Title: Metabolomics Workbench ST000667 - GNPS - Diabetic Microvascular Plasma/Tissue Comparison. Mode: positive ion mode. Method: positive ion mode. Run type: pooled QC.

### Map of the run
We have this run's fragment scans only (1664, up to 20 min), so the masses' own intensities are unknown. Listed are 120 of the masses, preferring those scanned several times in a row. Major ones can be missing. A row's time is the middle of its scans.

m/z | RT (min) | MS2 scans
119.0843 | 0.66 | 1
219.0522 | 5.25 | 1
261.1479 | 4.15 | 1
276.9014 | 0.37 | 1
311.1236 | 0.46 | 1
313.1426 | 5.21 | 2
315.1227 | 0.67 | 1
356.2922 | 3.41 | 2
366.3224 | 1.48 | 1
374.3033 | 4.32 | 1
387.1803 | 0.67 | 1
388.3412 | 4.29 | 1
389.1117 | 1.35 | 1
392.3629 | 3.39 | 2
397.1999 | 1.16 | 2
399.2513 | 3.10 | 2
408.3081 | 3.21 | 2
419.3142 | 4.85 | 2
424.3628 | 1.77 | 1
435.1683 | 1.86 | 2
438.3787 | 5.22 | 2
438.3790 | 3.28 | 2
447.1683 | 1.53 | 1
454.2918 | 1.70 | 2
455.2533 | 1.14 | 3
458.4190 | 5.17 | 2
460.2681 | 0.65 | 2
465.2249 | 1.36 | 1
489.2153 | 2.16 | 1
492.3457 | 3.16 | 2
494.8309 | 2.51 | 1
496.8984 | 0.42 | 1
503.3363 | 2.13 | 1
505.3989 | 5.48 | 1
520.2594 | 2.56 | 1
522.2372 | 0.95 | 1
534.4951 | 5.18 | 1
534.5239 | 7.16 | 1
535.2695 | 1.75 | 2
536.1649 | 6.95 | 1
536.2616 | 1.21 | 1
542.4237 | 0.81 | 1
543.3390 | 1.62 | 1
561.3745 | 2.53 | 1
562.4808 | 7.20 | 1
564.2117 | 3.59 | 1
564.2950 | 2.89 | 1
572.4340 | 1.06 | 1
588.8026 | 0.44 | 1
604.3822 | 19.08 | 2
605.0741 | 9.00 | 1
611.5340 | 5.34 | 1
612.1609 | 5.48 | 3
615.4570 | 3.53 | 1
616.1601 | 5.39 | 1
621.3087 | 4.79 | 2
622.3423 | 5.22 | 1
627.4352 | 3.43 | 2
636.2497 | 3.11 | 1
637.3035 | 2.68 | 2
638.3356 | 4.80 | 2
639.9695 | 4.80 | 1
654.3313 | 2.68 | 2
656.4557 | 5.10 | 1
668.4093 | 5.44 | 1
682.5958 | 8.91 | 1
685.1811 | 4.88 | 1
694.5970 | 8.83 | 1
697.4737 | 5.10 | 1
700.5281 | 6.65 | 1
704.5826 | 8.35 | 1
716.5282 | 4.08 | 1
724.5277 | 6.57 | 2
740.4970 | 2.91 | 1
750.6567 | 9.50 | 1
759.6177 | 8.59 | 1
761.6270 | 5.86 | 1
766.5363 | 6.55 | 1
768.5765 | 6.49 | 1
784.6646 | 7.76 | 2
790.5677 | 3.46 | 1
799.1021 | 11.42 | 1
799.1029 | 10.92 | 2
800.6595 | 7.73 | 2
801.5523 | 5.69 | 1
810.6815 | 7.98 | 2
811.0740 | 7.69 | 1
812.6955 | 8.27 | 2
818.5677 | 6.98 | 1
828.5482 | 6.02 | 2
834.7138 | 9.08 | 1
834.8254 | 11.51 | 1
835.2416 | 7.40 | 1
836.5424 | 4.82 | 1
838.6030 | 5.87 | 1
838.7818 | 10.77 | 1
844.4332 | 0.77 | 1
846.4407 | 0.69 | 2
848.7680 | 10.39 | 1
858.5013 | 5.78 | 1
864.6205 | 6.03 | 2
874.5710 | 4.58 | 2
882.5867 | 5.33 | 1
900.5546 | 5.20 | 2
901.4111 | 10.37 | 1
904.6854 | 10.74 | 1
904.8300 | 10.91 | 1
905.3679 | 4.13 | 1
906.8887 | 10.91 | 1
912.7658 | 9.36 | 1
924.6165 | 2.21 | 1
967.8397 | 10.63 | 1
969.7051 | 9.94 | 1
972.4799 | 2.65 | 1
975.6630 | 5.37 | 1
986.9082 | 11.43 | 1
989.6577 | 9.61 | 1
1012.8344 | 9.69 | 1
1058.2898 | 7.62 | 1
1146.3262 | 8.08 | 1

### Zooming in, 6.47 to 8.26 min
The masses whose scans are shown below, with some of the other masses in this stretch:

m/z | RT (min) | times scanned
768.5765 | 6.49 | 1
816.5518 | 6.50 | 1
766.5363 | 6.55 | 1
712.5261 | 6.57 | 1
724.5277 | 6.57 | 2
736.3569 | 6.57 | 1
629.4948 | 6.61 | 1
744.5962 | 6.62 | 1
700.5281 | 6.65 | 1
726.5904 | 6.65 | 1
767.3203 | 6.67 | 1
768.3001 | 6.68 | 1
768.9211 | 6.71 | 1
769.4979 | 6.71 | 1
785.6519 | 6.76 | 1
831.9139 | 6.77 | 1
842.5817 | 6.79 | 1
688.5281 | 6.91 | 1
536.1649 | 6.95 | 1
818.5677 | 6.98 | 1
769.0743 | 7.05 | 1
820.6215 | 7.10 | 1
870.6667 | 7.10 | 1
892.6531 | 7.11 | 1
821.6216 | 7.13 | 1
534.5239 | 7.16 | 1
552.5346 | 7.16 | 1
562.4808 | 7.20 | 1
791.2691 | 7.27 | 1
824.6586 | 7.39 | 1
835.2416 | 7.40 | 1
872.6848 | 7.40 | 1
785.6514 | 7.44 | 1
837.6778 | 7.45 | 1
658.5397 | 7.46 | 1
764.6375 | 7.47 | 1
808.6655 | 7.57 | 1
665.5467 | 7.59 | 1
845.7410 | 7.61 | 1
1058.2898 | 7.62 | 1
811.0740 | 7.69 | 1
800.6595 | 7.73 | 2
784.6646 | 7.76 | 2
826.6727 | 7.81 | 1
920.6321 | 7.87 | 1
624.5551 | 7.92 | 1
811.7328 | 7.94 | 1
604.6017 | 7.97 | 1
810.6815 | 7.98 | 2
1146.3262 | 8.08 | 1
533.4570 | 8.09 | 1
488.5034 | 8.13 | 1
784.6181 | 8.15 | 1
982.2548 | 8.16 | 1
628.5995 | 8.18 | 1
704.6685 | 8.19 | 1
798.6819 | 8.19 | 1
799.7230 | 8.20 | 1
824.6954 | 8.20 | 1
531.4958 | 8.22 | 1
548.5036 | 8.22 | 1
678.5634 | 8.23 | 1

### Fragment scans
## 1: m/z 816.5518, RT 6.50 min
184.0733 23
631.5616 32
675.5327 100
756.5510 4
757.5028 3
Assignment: Tentative composition C47H79NO8P+. This scan alone may not settle the call.

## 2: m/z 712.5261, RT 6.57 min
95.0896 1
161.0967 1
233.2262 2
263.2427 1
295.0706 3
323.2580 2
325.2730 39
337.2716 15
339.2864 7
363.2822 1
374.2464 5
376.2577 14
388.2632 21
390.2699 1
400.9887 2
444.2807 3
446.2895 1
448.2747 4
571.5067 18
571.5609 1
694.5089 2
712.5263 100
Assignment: C40H75NO7P+; most likely C40H74NO7P as [M+H]+. No structure assigned. Likely class: Glycerophospholipids.
Peaks: m/z 233.2262 C17H29+; m/z 323.2580 C20H35O3+; m/z 325.2730 C20H37O3+; m/z 571.5067 C38H67O3+; m/z 712.5263 C40H75NO7P+ precursor

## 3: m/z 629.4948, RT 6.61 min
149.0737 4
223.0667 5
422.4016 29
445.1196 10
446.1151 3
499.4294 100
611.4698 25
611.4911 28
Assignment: C35H69N2O5S+; most likely C35H68N2O5S as [M+H]+. No structure assigned.
Peaks: m/z 149.0737 C5H13N2OS+; m/z 422.4016 C27H52NO2+
Possible structures for C35H68N2O5S [M+H]+ (probability): CCCCCCCCCCCCCCCCCCCCCCCC(=O)SCCNC(=O)CCNC(=O)C(O)C(C)(C)CO (in silico) 0.11; other 0.89

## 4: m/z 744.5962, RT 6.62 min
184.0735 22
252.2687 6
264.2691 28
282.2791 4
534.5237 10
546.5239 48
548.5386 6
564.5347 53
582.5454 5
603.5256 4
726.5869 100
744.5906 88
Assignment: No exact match. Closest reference: HexCer 35:1;O2 ([M+H]+ 714.5878), shifted by +30.0106 (+CH2O). (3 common, 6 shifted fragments) That gives C42H81NO9 ([M+H]+). The link is tentative.
Peaks: m/z 252.2687 C17H34N+; m/z 264.2691 C18H34N+; m/z 282.2791 C18H36NO+; m/z 534.5237 C35H68NO2+; m/z 546.5239 C36H68NO2+; m/z 548.5386 C36H70NO2+; m/z 564.5347 C36H70NO3+; m/z 726.5869 C42H80NO8+ (loss of H2O)

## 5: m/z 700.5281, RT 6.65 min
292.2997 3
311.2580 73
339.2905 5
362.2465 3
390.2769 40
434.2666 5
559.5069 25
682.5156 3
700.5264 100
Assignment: C39H75NO7P+; most likely C39H74NO7P as [M+H]+. No structure assigned. Likely class: Glycerophospholipids.
Peaks: m/z 311.2580 C19H35O3+; m/z 339.2905 C21H39O3+; m/z 390.2769 C20H41NO4P+; m/z 434.2666 C21H41NO6P+; m/z 559.5069 C37H67O3+; m/z 700.5264 C39H75NO7P+ precursor

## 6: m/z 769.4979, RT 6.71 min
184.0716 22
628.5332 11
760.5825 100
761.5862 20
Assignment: Tentative composition C40H75NaO10P+. The call may need more than this one scan. Some main peaks are unassigned, so the spectrum may be mixed.

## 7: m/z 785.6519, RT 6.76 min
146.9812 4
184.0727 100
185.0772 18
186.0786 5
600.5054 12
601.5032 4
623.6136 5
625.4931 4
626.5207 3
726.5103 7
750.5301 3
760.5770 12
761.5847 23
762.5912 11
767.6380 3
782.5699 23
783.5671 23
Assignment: Likely the lipid SM 40:2;O2 (C45H89N2O6P, [M+H]+).

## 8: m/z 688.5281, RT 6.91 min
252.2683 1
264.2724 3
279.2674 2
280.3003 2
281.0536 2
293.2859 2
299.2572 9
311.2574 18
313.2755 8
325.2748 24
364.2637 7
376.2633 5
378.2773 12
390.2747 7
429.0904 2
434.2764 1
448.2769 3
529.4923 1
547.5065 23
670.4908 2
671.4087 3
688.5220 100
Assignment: Candidate ion formulas, none certain: C38H75NO7P+ 0.52; C45H70NO4+ 0.14. Top candidate: [M+H]+ of C38H74NO7P. Under C38H75NO7P+: fragments: 547.5065 C36H67O3+, 325.2748 C20H37O3+, 313.2755 C19H37O3+, 311.2574 C19H35O3+, 299.2572 C18H35O3+, 293.2859 C20H37O+, 280.3003 C19H38N+, 279.2674 C19H35O+, 252.2683 C17H34N+. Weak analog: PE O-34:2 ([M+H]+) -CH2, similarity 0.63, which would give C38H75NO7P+.

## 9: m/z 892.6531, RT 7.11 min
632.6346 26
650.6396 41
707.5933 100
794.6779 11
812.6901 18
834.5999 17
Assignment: Mass differences fit HPO3 to 812.6901, H3PO4 to 794.6779.

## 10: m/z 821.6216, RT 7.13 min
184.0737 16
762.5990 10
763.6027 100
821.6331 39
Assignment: Likely the lipid PC O-40:6 (C48H86NO7P, [M+H]+). What was isolated is the M+1 isotope of that ion.

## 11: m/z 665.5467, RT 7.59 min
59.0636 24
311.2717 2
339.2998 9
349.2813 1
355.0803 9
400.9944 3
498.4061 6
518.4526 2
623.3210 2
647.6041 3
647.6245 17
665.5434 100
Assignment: Likely inorganic or metal-containing ion. This scan alone may not settle the call.

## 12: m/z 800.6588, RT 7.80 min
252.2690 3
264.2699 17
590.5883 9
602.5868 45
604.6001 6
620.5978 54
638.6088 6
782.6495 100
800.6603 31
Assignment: C46H90NO9+; most likely C46H89NO9 as [M+H]+. No structure assigned. Likely class: Fatty Acyls.
Peaks: m/z 264.2699 C18H34N+; m/z 590.5883 C39H76NO2+; m/z 602.5868 C40H76NO2+; m/z 604.6001 C40H78NO2+; m/z 620.5978 C40H78NO3+; m/z 638.6088 C40H80NO4+; m/z 782.6495 C46H88NO8+ (loss of H2O); m/z 800.6603 C46H90NO9+ precursor

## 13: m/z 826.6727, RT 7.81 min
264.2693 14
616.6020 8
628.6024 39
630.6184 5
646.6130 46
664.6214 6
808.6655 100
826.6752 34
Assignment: C48H92NO9+; most likely C48H91NO9 as [M+H]+. No structure assigned.
Peaks: m/z 264.2693 C18H34N+; m/z 616.6020 C41H78NO2+; m/z 628.6024 C42H78NO2+; m/z 630.6184 C42H80NO2+; m/z 646.6130 C42H80NO3+; m/z 664.6214 C42H82NO4+; m/z 808.6655 C48H90NO8+ (loss of H2O); m/z 826.6752 C48H92NO9+ precursor

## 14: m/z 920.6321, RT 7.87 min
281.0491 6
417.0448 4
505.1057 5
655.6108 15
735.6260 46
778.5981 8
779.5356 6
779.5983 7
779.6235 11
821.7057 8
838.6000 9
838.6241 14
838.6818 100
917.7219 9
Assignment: Fragments are those of a phosphatidylserine. Mass fits PS 46:6, C52H90NO10P, as [M+H]+.
Peaks: m/z 779.5983 C46H84O7P+; m/z 779.6235 C50H83O6+; m/z 838.6000 C47H85NO9P+ (loss of C5H6O)

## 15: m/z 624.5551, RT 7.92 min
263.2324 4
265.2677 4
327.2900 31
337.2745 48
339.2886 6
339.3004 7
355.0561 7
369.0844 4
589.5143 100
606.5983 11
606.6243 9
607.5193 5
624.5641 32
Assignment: diacylglycerol; DG 17:0_18:2; C38H70O5; [M+NH4]+.
Peaks: m/z 327.2900 C20H39O3+; m/z 337.2745 C21H37O3+; m/z 339.2886 C21H39O3+; m/z 624.5641 C38H74NO5+ precursor

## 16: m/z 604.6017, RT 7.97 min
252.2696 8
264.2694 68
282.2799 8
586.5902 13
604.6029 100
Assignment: Fragments are those of a ceramide. Mass fits Cer 18:1;O2/22:0, C40H79NO3, as [M+H-H2O]+.
Peaks: m/z 252.2696 C17H34N+; m/z 264.2694 C18H34N+; m/z 282.2799 C18H36NO+; m/z 586.5902 C40H76NO+ (loss of H2O); m/z 604.6029 C40H78NO2+ precursor

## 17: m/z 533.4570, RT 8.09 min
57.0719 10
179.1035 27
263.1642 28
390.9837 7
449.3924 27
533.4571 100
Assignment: Tentative composition C34H61O4+. This scan alone may not settle the call.

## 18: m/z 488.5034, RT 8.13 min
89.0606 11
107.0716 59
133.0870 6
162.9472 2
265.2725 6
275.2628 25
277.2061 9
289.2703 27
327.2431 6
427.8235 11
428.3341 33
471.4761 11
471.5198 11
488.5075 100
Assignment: By mass alone: 133.0870 C6H13O3+, 89.0606 C4H9O2+. Often a marker: 89.0606 (polyethylene glycol unit); isomers are possible.

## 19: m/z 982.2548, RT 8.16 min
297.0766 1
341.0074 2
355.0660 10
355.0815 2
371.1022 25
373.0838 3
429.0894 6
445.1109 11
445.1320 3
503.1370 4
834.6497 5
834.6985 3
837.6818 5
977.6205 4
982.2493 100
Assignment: Likely siloxane background ion. This scan alone may not settle the call.

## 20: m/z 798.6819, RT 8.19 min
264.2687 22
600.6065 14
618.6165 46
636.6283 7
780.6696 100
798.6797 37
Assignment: C47H92NO8+; most likely C47H91NO8 as [M+H]+. No structure assigned. Likely class: Sphingolipids.
Peaks: m/z 264.2687 C18H34N+; m/z 600.6065 C41H78NO+; m/z 618.6165 C41H80NO2+; m/z 636.6283 C41H82NO3+; m/z 780.6696 C47H90NO7+ (loss of H2O); m/z 798.6797 C47H92NO8+ precursor

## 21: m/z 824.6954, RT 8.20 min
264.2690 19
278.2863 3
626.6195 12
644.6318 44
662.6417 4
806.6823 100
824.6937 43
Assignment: Ion formula C49H94NO8+; adduct and structure open.

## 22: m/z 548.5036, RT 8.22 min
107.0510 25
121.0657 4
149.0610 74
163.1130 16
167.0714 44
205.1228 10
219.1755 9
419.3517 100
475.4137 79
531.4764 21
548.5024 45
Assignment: [M+NH4]+ of C35H62O3; probably Irganox 1076, CCCCCCCCCCCCCCCCCCOC(=O)CCc1cc(C(C)(C)C)c(O)c(C(C)(C)C)c1 or a near isomer. Likely class: Fatty Acyls.
Peaks: m/z 149.0610 C9H9O2+; m/z 163.1130 C11H15O+; m/z 167.0714 C9H11O3+; m/z 205.1228 C13H17O2+; m/z 219.1755 C15H23O+; m/z 419.3517 C27H47O3+; m/z 475.4137 C31H55O3+ (loss of C4H11N); m/z 531.4764 C35H63O3+ (loss of NH3); m/z 548.5024 C35H66NO3+ precursor

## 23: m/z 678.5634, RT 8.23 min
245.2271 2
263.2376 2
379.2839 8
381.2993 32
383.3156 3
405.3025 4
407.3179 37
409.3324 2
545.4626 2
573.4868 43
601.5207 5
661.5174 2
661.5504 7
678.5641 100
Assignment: Lipid: TG 38:3 (C41H72O6, [M+NH4]+).
Peaks: m/z 245.2271 C18H29+; m/z 263.2376 C18H31O+; m/z 379.2839 C23H39O4+; m/z 381.2993 C23H41O4+; m/z 383.3156 C23H43O4+; m/z 405.3025 C25H41O4+; m/z 407.3179 C25H43O4+; m/z 409.3324 C25H45O4+; m/z 573.4868 C37H65O4+; m/z 601.5207 C39H69O4+ (loss of C2H7NO2); m/z 678.5641 C41H76NO6+ precursor

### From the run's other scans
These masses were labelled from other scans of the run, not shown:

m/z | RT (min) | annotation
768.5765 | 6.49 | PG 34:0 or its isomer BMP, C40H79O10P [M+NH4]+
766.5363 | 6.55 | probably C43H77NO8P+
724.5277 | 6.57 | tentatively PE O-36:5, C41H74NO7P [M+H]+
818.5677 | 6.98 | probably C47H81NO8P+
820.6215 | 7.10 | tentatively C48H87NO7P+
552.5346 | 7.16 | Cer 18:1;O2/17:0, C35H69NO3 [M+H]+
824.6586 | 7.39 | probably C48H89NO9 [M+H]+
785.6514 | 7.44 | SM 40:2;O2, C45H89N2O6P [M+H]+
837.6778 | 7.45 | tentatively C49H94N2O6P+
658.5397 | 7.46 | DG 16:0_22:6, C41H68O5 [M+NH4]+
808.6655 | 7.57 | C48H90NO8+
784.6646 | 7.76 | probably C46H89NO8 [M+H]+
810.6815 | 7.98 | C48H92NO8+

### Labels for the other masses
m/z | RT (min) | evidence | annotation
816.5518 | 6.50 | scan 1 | tentatively C47H79NO8P+
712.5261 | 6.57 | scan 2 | probably C40H74NO7P [M+H]+
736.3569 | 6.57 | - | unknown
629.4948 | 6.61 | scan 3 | probably C35H68N2O5S [M+H]+
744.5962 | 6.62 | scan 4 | probably C42H81NO9 [M+H]+
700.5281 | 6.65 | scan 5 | probably C39H74NO7P [M+H]+
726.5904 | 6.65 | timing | probably [M+H-H2O]+ of the molecule that gives 744.5962 (C42H81NO9)
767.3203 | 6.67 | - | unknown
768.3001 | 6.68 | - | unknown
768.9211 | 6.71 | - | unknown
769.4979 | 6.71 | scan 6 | tentatively C40H75NaO10P+ (the spectrum may be mixed)
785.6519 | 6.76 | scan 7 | likely SM 40:2;O2, C45H89N2O6P [M+H]+
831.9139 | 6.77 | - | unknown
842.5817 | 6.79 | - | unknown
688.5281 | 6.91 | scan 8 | unknown
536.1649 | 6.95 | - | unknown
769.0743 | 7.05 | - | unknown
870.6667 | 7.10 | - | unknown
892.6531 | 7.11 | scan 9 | unknown
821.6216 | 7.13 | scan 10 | perhaps an isotope peak of C48H87NO7P+
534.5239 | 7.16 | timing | probably [M+H-H2O]+ of the molecule that gives 552.5346 (Cer 18:1;O2/17:0)
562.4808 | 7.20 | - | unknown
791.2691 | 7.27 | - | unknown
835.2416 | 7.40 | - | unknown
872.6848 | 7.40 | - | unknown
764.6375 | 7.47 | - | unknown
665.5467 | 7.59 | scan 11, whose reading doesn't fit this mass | unknown
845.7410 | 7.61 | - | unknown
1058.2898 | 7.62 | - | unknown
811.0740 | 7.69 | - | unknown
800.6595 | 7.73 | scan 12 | probably C46H89NO9 [M+H]+
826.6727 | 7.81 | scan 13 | probably C48H91NO9 [M+H]+
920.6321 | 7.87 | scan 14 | PS 46:6, C52H90NO10P [M+H]+
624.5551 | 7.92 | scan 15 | DG 17:0_18:2, C38H70O5 [M+NH4]+
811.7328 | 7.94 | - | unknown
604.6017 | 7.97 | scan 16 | Cer 18:1;O2/22:0, C40H79NO3 [M+H-H2O]+
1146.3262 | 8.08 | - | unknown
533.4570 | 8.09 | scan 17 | tentatively C34H61O4+
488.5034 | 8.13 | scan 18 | unknown
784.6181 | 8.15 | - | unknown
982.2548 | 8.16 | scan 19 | probably a siloxane background ion
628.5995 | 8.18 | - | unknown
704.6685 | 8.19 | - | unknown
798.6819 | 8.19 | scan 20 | probably C47H91NO8 [M+H]+
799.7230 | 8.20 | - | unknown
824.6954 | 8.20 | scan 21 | probably C49H94NO8+
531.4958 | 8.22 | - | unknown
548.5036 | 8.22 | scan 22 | likely Irganox 1076 or an isomer, C35H62O3 [M+NH4]+, usually a lab contaminant
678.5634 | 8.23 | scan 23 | TG 38:3, C41H72O6 [M+NH4]+

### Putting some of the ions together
- At 6.62 min, 2 masses probably come from one molecule, C42H81NO9: 744.5962 [M+H]+ and 726.5904 [M+H-H2O]+.
- At 7.16 min, 2 masses probably come from one molecule, Cer 18:1;O2/17:0 (C35H69NO3): 552.5346 [M+H]+ and 534.5239 [M+H-H2O]+.